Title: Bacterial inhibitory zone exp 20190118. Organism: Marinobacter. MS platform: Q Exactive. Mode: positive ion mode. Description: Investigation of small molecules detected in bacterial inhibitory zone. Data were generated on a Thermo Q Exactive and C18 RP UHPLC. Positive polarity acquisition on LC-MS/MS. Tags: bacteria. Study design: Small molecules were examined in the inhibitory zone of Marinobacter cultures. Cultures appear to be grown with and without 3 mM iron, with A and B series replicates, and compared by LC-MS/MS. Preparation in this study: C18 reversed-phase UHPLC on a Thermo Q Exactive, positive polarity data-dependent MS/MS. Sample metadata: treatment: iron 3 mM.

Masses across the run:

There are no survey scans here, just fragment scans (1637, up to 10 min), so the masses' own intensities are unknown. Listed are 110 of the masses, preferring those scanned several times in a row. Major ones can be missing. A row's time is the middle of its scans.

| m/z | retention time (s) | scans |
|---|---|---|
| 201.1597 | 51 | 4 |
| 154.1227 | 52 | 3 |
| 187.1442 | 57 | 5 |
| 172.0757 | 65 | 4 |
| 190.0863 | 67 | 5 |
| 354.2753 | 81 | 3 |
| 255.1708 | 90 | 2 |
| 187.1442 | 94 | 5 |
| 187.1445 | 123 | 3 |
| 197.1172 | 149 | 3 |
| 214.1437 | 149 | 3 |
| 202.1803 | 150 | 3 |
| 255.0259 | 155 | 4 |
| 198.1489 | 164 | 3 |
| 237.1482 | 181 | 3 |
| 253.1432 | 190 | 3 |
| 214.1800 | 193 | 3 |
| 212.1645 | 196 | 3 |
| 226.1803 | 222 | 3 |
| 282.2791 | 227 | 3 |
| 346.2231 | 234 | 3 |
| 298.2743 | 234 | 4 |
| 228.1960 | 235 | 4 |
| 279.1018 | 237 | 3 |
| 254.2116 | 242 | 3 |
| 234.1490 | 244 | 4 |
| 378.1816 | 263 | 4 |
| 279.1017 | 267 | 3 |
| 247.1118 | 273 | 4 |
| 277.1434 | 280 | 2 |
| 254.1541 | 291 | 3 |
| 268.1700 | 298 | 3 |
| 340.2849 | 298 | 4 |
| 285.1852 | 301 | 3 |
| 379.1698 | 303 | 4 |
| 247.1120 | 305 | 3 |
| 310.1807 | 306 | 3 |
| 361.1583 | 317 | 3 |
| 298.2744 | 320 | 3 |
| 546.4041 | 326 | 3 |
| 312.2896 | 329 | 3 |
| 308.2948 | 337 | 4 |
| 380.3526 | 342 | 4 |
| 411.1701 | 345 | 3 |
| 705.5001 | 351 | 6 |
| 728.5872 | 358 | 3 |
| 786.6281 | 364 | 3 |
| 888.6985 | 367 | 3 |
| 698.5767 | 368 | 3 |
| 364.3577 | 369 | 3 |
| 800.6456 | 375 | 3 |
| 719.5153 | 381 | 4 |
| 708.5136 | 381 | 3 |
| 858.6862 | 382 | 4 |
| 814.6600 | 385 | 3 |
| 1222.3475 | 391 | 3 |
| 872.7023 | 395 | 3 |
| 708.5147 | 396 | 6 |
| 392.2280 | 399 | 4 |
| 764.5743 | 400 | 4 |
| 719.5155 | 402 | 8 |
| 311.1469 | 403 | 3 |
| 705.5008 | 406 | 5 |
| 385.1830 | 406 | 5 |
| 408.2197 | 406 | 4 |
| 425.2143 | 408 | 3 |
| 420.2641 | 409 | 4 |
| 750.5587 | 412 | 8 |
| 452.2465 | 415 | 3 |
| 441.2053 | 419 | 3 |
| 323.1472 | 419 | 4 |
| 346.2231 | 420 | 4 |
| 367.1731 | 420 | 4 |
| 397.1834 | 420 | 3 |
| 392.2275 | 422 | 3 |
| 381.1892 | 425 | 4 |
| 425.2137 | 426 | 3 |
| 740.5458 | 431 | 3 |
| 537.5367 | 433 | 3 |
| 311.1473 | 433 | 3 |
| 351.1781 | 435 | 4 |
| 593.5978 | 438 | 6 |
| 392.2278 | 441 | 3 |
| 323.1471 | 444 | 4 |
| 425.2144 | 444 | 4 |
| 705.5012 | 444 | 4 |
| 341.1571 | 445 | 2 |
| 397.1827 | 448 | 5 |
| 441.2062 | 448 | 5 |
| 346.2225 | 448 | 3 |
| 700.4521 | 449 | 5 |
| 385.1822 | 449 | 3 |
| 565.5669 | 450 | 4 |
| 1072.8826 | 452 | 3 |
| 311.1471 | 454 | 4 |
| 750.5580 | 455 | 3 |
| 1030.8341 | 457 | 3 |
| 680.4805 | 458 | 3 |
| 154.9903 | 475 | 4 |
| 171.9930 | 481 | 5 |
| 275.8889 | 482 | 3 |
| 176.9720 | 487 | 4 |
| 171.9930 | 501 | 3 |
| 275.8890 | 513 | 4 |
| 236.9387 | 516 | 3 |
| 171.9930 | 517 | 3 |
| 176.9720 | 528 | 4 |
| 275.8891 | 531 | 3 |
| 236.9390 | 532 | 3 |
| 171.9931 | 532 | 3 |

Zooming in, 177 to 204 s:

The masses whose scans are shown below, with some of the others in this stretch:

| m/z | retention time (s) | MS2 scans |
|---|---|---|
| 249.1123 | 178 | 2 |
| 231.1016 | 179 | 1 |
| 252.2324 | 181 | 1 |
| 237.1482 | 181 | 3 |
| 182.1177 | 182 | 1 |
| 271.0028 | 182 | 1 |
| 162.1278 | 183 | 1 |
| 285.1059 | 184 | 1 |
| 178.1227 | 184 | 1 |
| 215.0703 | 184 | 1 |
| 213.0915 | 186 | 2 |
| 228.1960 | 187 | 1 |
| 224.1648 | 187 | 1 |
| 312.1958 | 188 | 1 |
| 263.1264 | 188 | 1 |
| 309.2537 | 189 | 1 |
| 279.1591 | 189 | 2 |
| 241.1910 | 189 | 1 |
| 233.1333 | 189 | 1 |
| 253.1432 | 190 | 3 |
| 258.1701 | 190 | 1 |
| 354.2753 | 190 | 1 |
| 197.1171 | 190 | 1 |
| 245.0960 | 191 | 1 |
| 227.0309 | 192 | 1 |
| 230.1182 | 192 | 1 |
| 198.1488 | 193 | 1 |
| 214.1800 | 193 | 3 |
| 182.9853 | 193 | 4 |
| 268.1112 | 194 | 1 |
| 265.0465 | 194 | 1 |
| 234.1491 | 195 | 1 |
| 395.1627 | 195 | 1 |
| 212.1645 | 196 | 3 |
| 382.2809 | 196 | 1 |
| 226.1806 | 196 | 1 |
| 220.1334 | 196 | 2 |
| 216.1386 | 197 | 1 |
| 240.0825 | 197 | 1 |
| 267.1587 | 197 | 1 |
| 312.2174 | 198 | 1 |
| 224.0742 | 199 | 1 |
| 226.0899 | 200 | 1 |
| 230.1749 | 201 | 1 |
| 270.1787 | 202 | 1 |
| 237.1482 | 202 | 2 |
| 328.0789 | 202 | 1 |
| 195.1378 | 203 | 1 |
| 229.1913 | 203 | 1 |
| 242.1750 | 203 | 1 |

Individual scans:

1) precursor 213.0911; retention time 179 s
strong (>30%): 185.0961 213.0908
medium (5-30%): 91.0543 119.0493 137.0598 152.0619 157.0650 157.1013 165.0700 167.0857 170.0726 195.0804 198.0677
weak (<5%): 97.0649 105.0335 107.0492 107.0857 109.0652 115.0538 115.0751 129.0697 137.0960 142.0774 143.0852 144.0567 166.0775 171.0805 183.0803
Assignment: The ion is C14H13O2+.
Fragment ions:
  213.0908 C14H13O2+ (precursor)
  198.0677 C13H10O2+•
  195.0804 C14H11O+
  185.0961 C13H13O+
  183.0803 C13H11O+
  171.0805 C12H11O+
  170.0726 C12H10O+•
  167.0857 C13H11+
  165.0700 C13H9+
  157.1013 C12H13+
  157.0650 C11H9O+
  152.0619 C12H8+•
  143.0852 C11H11+
  137.0598 C8H9O2+
  129.0697 C10H9+
  119.0493 C8H7O+
  115.0538 C9H7+
  109.0652 C7H9O+
  107.0492 C7H7O+
  105.0335 C7H5O+
  97.0649 C6H9O+
  91.0543 C7H7+

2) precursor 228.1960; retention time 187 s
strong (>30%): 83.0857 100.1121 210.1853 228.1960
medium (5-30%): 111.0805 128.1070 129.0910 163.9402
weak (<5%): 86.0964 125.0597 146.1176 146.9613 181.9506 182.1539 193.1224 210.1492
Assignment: Ion C13H26NO2+, likely [M+H]+ of C13H25NO2; structure open.
Fragment ions:
  228.1960 C13H26NO2+ (precursor)
  210.1853 C13H24NO+
  182.1539 C11H20NO+
  129.0910 C7H13O2+
  128.1070 C7H14NO+
  111.0805 C7H11O+
  100.1121 C6H14N+
  83.0857 C6H11+

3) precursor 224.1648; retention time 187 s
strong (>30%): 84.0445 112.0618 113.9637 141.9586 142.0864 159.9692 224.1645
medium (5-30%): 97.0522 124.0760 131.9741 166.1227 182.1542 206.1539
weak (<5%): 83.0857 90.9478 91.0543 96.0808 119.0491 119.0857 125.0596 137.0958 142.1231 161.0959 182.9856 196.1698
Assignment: Best ion formula, uncertain: C13H22NO2+. Another ion of the same compound would help confirm this. Much of the strong signal is not assigned to this ion.

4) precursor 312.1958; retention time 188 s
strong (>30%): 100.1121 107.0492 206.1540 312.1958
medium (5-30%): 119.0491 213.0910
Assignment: Ion C20H26NO2+, likely [M+H]+ of C20H25NO2; structure open.
Fragment ions:
  312.1958 C20H26NO2+ (precursor)
  213.0910 C14H13O2+
  206.1540 C13H20NO+
  119.0491 C8H7O+
  107.0492 C7H7O+
  100.1121 C6H14N+

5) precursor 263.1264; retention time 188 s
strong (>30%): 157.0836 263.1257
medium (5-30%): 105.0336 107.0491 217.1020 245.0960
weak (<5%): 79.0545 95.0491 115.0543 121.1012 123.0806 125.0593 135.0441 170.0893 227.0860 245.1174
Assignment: Best ion formula, uncertain: C13H20NaO4+.
Fragment ions:
  263.1257 C13H20NaO4+ (precursor)
  157.0836 C6H14NaO3+
  107.0491 C7H7O+
  105.0336 C7H5O+

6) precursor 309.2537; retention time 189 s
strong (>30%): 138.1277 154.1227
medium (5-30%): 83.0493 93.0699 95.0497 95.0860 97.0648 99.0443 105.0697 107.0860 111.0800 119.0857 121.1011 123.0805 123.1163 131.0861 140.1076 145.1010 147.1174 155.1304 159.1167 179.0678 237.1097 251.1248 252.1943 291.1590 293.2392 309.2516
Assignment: Ion C18H33N2O2+, likely [M+H]+ of C18H32N2O2; structure open.
Fragment ions:
  309.2516 C18H33N2O2+ (precursor)
  159.1167 C12H15+
  154.1227 C9H16NO+
  147.1174 C11H15+
  145.1010 C11H13+
  140.1076 C8H14NO+
  138.1277 C9H16N+
  131.0861 C10H11+
  123.1163 C9H15+
  121.1011 C9H13+
  119.0857 C9H11+
  111.0800 C7H11O+
  107.0860 C8H11+
  105.0697 C8H9+
  99.0443 C5H7O2+
  97.0648 C6H9O+
  95.0860 C7H11+
  95.0497 C6H7O+
  93.0699 C7H9+
  83.0493 C5H7O+

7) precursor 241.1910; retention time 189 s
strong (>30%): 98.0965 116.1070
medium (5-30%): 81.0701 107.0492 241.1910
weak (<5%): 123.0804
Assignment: Ion C13H25N2O2+, likely [M+H]+ of C13H24N2O2; structure open. Likely class: Organooxygen compounds.
Fragment ions:
  241.1910 C13H25N2O2+ (precursor)
  116.1070 C6H14NO+
  107.0492 C7H7O+
  98.0965 C6H12N+
  81.0701 C6H9+
Chance of each structure for C13H24N2O2 [M+H]+:
  1-cyclohexyl-3-(3-hydroxycyclohexyl)urea, O=C(NC1CCCCC1)NC1CCCC(O)C1 (in silico): 0.07
  1-cyclohexyl-3-[(2-hydroxycyclopentyl)methyl]urea, O=C(NCC1CCCC1O)NC1CCCCC1: 0.03
  other: 0.90

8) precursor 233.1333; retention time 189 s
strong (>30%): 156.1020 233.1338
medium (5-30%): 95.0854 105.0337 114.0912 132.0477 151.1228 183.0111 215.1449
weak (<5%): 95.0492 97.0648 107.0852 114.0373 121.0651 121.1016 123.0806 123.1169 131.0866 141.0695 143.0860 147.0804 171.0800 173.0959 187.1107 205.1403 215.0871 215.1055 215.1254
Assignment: Best ion formula, uncertain: C18H17+. The call may need more than this one scan. Much of the strong signal is not assigned to this ion.

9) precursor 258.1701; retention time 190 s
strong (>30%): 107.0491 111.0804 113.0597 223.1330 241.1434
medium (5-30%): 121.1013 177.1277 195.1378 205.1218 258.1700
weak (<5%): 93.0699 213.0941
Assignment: The ion is C13H24NO4+. Likely class: Lactones.
Fragment ions:
  258.1700 C13H24NO4+ (precursor)
  241.1434 C13H21O4+
  223.1330 C13H19O3+
  205.1218 C13H17O2+
  195.1378 C12H19O2+
  177.1277 C12H17O+
  121.1013 C9H13+
  113.0597 C6H9O2+
  111.0804 C7H11O+
  107.0491 C7H7O+
  93.0699 C7H9+

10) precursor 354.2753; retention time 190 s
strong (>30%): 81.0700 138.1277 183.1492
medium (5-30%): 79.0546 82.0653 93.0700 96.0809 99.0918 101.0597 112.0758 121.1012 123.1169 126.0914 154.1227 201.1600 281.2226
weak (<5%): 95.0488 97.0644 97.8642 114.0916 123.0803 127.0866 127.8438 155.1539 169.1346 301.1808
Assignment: Best ion formula, uncertain: C19H36N3O3+.
Fragment ions:
  281.2226 C16H29N2O2+
  201.1600 C10H21N2O2+
  183.1492 C10H19N2O+
  169.1346 C9H17N2O+
  154.1227 C9H16NO+
  138.1277 C9H16N+
  126.0914 C7H12NO+
  123.1169 C9H15+
  121.1012 C9H13+
  112.0758 C6H10NO+
  101.0597 C5H9O2+
  99.0918 C5H11N2+
  96.0809 C6H10N+
  93.0700 C7H9+
  82.0653 C5H8N+
  81.0700 C6H9+
  79.0546 C6H7+

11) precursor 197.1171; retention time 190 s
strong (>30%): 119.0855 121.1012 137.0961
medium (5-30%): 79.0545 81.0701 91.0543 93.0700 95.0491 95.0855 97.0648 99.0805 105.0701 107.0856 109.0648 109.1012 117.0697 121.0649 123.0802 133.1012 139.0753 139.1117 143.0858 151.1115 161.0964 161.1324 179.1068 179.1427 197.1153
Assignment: The ion is C11H17O3+.
Fragment ions:
  197.1153 C11H17O3+ (precursor)
  179.1068 C11H15O2+
  161.0964 C11H13O+
  151.1115 C10H15O+
  143.0858 C11H11+
  139.1117 C9H15O+
  139.0753 C8H11O2+
  137.0961 C9H13O+
  133.1012 C10H13+
  121.1012 C9H13+
  121.0649 C8H9O+
  119.0855 C9H11+
  117.0697 C9H9+
  109.1012 C8H13+
  109.0648 C7H9O+
  107.0856 C8H11+
  105.0701 C8H9+
  99.0805 C6H11O+
  97.0648 C6H9O+
  95.0855 C7H11+
  95.0491 C6H7O+
  93.0700 C7H9+
  91.0543 C7H7+
  81.0701 C6H9+
  79.0545 C6H7+

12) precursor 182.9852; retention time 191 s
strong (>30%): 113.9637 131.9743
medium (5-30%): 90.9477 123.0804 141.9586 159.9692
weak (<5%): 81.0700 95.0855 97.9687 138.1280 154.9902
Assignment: Reads as inorganic or metal-containing ion. This scan alone may not settle the call.

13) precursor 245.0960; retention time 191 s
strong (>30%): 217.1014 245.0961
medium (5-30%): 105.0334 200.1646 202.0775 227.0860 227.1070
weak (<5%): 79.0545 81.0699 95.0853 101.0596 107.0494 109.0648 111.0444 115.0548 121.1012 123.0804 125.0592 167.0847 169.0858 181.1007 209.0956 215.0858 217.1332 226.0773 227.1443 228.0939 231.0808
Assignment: Ion C18H13O+, likely [M+H]+ of C18H12O; structure open.
Fragment ions:
  245.0961 C18H13O+ (precursor)
  231.0808 C17H11O+
  228.0939 C18H12+•
  227.0860 C18H11+
  226.0773 C18H10+•
  217.1014 C17H13+
  215.0858 C17H11+
  202.0775 C16H10+•
  115.0548 C9H7+
  107.0494 C7H7O+
  105.0334 C7H5O+
  79.0545 C6H7+

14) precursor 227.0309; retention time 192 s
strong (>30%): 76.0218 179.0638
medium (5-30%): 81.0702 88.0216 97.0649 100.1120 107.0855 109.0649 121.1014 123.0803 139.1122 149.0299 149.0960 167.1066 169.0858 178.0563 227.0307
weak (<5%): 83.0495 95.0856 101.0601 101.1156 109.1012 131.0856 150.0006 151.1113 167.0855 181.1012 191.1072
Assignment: Candidate ion formulas, none certain: C9H11N2OS2+ 0.73. The first would be C9H10N2OS2 as [M+H]+. Under C9H11N2OS2+: fragments: 179.0638 C9H11N2S+, 109.0649 C7H9O+, 107.0855 C8H11+, 97.0649 C6H9O+, 95.0856 C7H11+, 88.0216 C3H6NS+, 83.0495 C5H7O+, 81.0702 C6H9+, 76.0218 C2H6NS+.

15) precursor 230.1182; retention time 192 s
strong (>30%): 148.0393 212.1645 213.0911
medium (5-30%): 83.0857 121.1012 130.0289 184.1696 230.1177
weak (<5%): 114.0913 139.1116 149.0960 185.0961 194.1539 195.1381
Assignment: Best ion formula, uncertain: C14H16NO2+. Another ion of the same compound would help confirm this. Much of the strong signal is not assigned to this ion.

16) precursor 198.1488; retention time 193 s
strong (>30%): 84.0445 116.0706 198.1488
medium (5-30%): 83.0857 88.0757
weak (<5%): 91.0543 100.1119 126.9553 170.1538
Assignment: Ion C11H20NO2+, likely [M+H]+ of C11H19NO2; structure open.
Fragment ions:
  198.1488 C11H20NO2+ (precursor)
  170.1538 C10H20NO+
  116.0706 C5H10NO2+
  91.0543 C7H7+
  88.0757 C4H10NO+
  84.0445 C4H6NO+
  83.0857 C6H11+

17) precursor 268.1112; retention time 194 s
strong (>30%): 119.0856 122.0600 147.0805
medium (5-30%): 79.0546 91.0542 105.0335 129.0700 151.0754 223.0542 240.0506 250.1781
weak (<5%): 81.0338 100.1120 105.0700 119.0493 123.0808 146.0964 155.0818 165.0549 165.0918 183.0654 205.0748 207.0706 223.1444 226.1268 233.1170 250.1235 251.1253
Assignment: Low-mass fragments fit 129.0700 C10H9+, 119.0856 C9H11+, 91.0542 C7H7+, 79.0546 C6H7+. Commonly read as 91.0542 (benzyl or tropylium), though other structures fit. Candidate ion formulas, none certain: C12H18N3O2S+ 0.45.

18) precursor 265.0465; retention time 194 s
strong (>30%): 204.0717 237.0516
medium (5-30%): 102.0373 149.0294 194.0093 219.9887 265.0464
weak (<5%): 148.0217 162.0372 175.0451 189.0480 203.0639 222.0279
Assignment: Best ion formula, uncertain: C12H13N2OS2+. Likely class: Benzothiazoles.
Fragment ions:
  265.0464 C12H13N2OS2+ (precursor)
  237.0516 C11H13N2S2+
  219.9887 C10H6NOS2+
  204.0717 C11H12N2S+•
  203.0639 C11H11N2S+
  194.0093 C9H8NS2+
  162.0372 C9H8NS+
  149.0294 C8H7NS+•
  148.0217 C8H6NS+
  102.0373 C4H8NS+
Chance of each structure for C12H12N2OS2 [M+H]+:
  CN(C)C=C(SC=O)c1nc2ccccc2s1 (in silico): 0.13
  other: 0.87

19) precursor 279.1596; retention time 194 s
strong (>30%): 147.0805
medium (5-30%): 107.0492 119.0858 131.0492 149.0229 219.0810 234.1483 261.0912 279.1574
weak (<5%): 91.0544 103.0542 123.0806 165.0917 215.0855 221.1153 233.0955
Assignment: The ion is C16H23O4+.
Fragment ions:
  279.1574 C16H23O4+ (precursor)
  149.0229 C8H5O3+
  147.0805 C10H11O+
  131.0492 C9H7O+
  119.0858 C9H11+
  107.0492 C7H7O+
  91.0544 C7H7+

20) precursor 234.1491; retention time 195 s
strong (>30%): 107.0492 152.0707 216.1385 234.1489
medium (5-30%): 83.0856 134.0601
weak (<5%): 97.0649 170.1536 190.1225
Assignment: The ion is C14H20NO2+.
Fragment ions:
  234.1489 C14H20NO2+ (precursor)
  216.1385 C14H18NO+
  152.0707 C8H10NO2+
  134.0601 C8H8NO+
  107.0492 C7H7O+
  83.0856 C6H11+

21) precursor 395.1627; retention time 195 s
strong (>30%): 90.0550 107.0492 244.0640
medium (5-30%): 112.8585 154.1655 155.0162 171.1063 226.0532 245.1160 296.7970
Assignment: Low-mass fragments fit 90.0550 C3H8NO2+. Candidate ion formulas, none certain: C19H27N2O5S+ 0.14.

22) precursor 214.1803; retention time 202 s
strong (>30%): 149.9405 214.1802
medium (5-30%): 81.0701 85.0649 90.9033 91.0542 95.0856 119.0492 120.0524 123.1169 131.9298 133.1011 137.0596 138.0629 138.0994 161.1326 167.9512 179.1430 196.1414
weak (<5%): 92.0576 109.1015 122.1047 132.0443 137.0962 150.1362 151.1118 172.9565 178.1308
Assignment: The ion is C12H24NO2+. This scan alone may not settle the call. Much of the strong signal is not assigned to this ion.

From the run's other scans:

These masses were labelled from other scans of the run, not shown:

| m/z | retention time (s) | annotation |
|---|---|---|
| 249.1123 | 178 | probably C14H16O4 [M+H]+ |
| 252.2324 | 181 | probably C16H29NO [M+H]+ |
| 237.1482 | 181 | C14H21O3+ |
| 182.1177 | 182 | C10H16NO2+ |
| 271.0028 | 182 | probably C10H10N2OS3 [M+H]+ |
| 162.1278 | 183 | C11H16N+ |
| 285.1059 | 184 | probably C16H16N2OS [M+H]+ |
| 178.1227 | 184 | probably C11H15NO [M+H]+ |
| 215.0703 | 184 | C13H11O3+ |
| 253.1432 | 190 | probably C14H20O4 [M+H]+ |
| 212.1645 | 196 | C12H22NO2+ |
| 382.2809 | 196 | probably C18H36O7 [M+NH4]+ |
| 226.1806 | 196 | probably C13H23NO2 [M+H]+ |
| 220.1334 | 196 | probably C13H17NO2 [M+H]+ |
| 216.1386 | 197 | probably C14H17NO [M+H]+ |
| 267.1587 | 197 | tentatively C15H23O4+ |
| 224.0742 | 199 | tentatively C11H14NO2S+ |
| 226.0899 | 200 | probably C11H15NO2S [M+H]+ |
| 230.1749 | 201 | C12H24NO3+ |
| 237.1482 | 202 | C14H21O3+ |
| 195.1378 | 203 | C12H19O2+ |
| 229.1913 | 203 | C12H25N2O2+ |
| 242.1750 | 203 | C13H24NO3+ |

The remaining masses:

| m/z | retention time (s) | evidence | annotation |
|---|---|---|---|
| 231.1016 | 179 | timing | probably [M+H-H2O]+ of the molecule that gives 249.1123 (C14H16O4) |
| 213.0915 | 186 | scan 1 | C14H13O2+ |
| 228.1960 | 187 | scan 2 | probably C13H25NO2 [M+H]+ |
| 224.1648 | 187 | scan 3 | tentatively C13H22NO2+ (the spectrum may be mixed) |
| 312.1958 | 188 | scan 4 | probably C20H25NO2 [M+H]+ |
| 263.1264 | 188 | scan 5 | tentatively C13H20NaO4+ |
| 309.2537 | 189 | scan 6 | probably C18H32N2O2 [M+H]+ |
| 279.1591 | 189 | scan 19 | C16H23O4+ |
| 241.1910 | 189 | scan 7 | probably C13H24N2O2 [M+H]+ |
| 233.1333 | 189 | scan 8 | tentatively C18H17+ (the spectrum may be mixed) |
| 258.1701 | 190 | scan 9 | C13H24NO4+ |
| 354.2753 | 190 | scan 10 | tentatively C19H36N3O3+ |
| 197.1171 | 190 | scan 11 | C11H17O3+ |
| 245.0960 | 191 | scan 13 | probably C18H12O [M+H]+ |
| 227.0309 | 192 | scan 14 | unassigned |
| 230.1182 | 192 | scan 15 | tentatively C14H16NO2+ (the spectrum may be mixed) |
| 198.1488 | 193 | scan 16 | probably C11H19NO2 [M+H]+ |
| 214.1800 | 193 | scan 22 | probably C12H24NO2+ (the spectrum may be mixed) |
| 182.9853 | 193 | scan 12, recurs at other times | probably an inorganic or metal-containing ion (perhaps background, or a peak's tail) |
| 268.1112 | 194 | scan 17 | unassigned |
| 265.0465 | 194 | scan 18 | tentatively C12H13N2OS2+ |
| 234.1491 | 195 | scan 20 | C14H20NO2+ |
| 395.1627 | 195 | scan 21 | unassigned |
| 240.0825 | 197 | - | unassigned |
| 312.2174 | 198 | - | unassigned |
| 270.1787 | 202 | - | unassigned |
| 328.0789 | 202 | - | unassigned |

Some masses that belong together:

- At 178 s, 2 masses probably come from one molecule, C14H16O4: 249.1123 [M+H]+ and 231.1016 [M+H-H2O]+.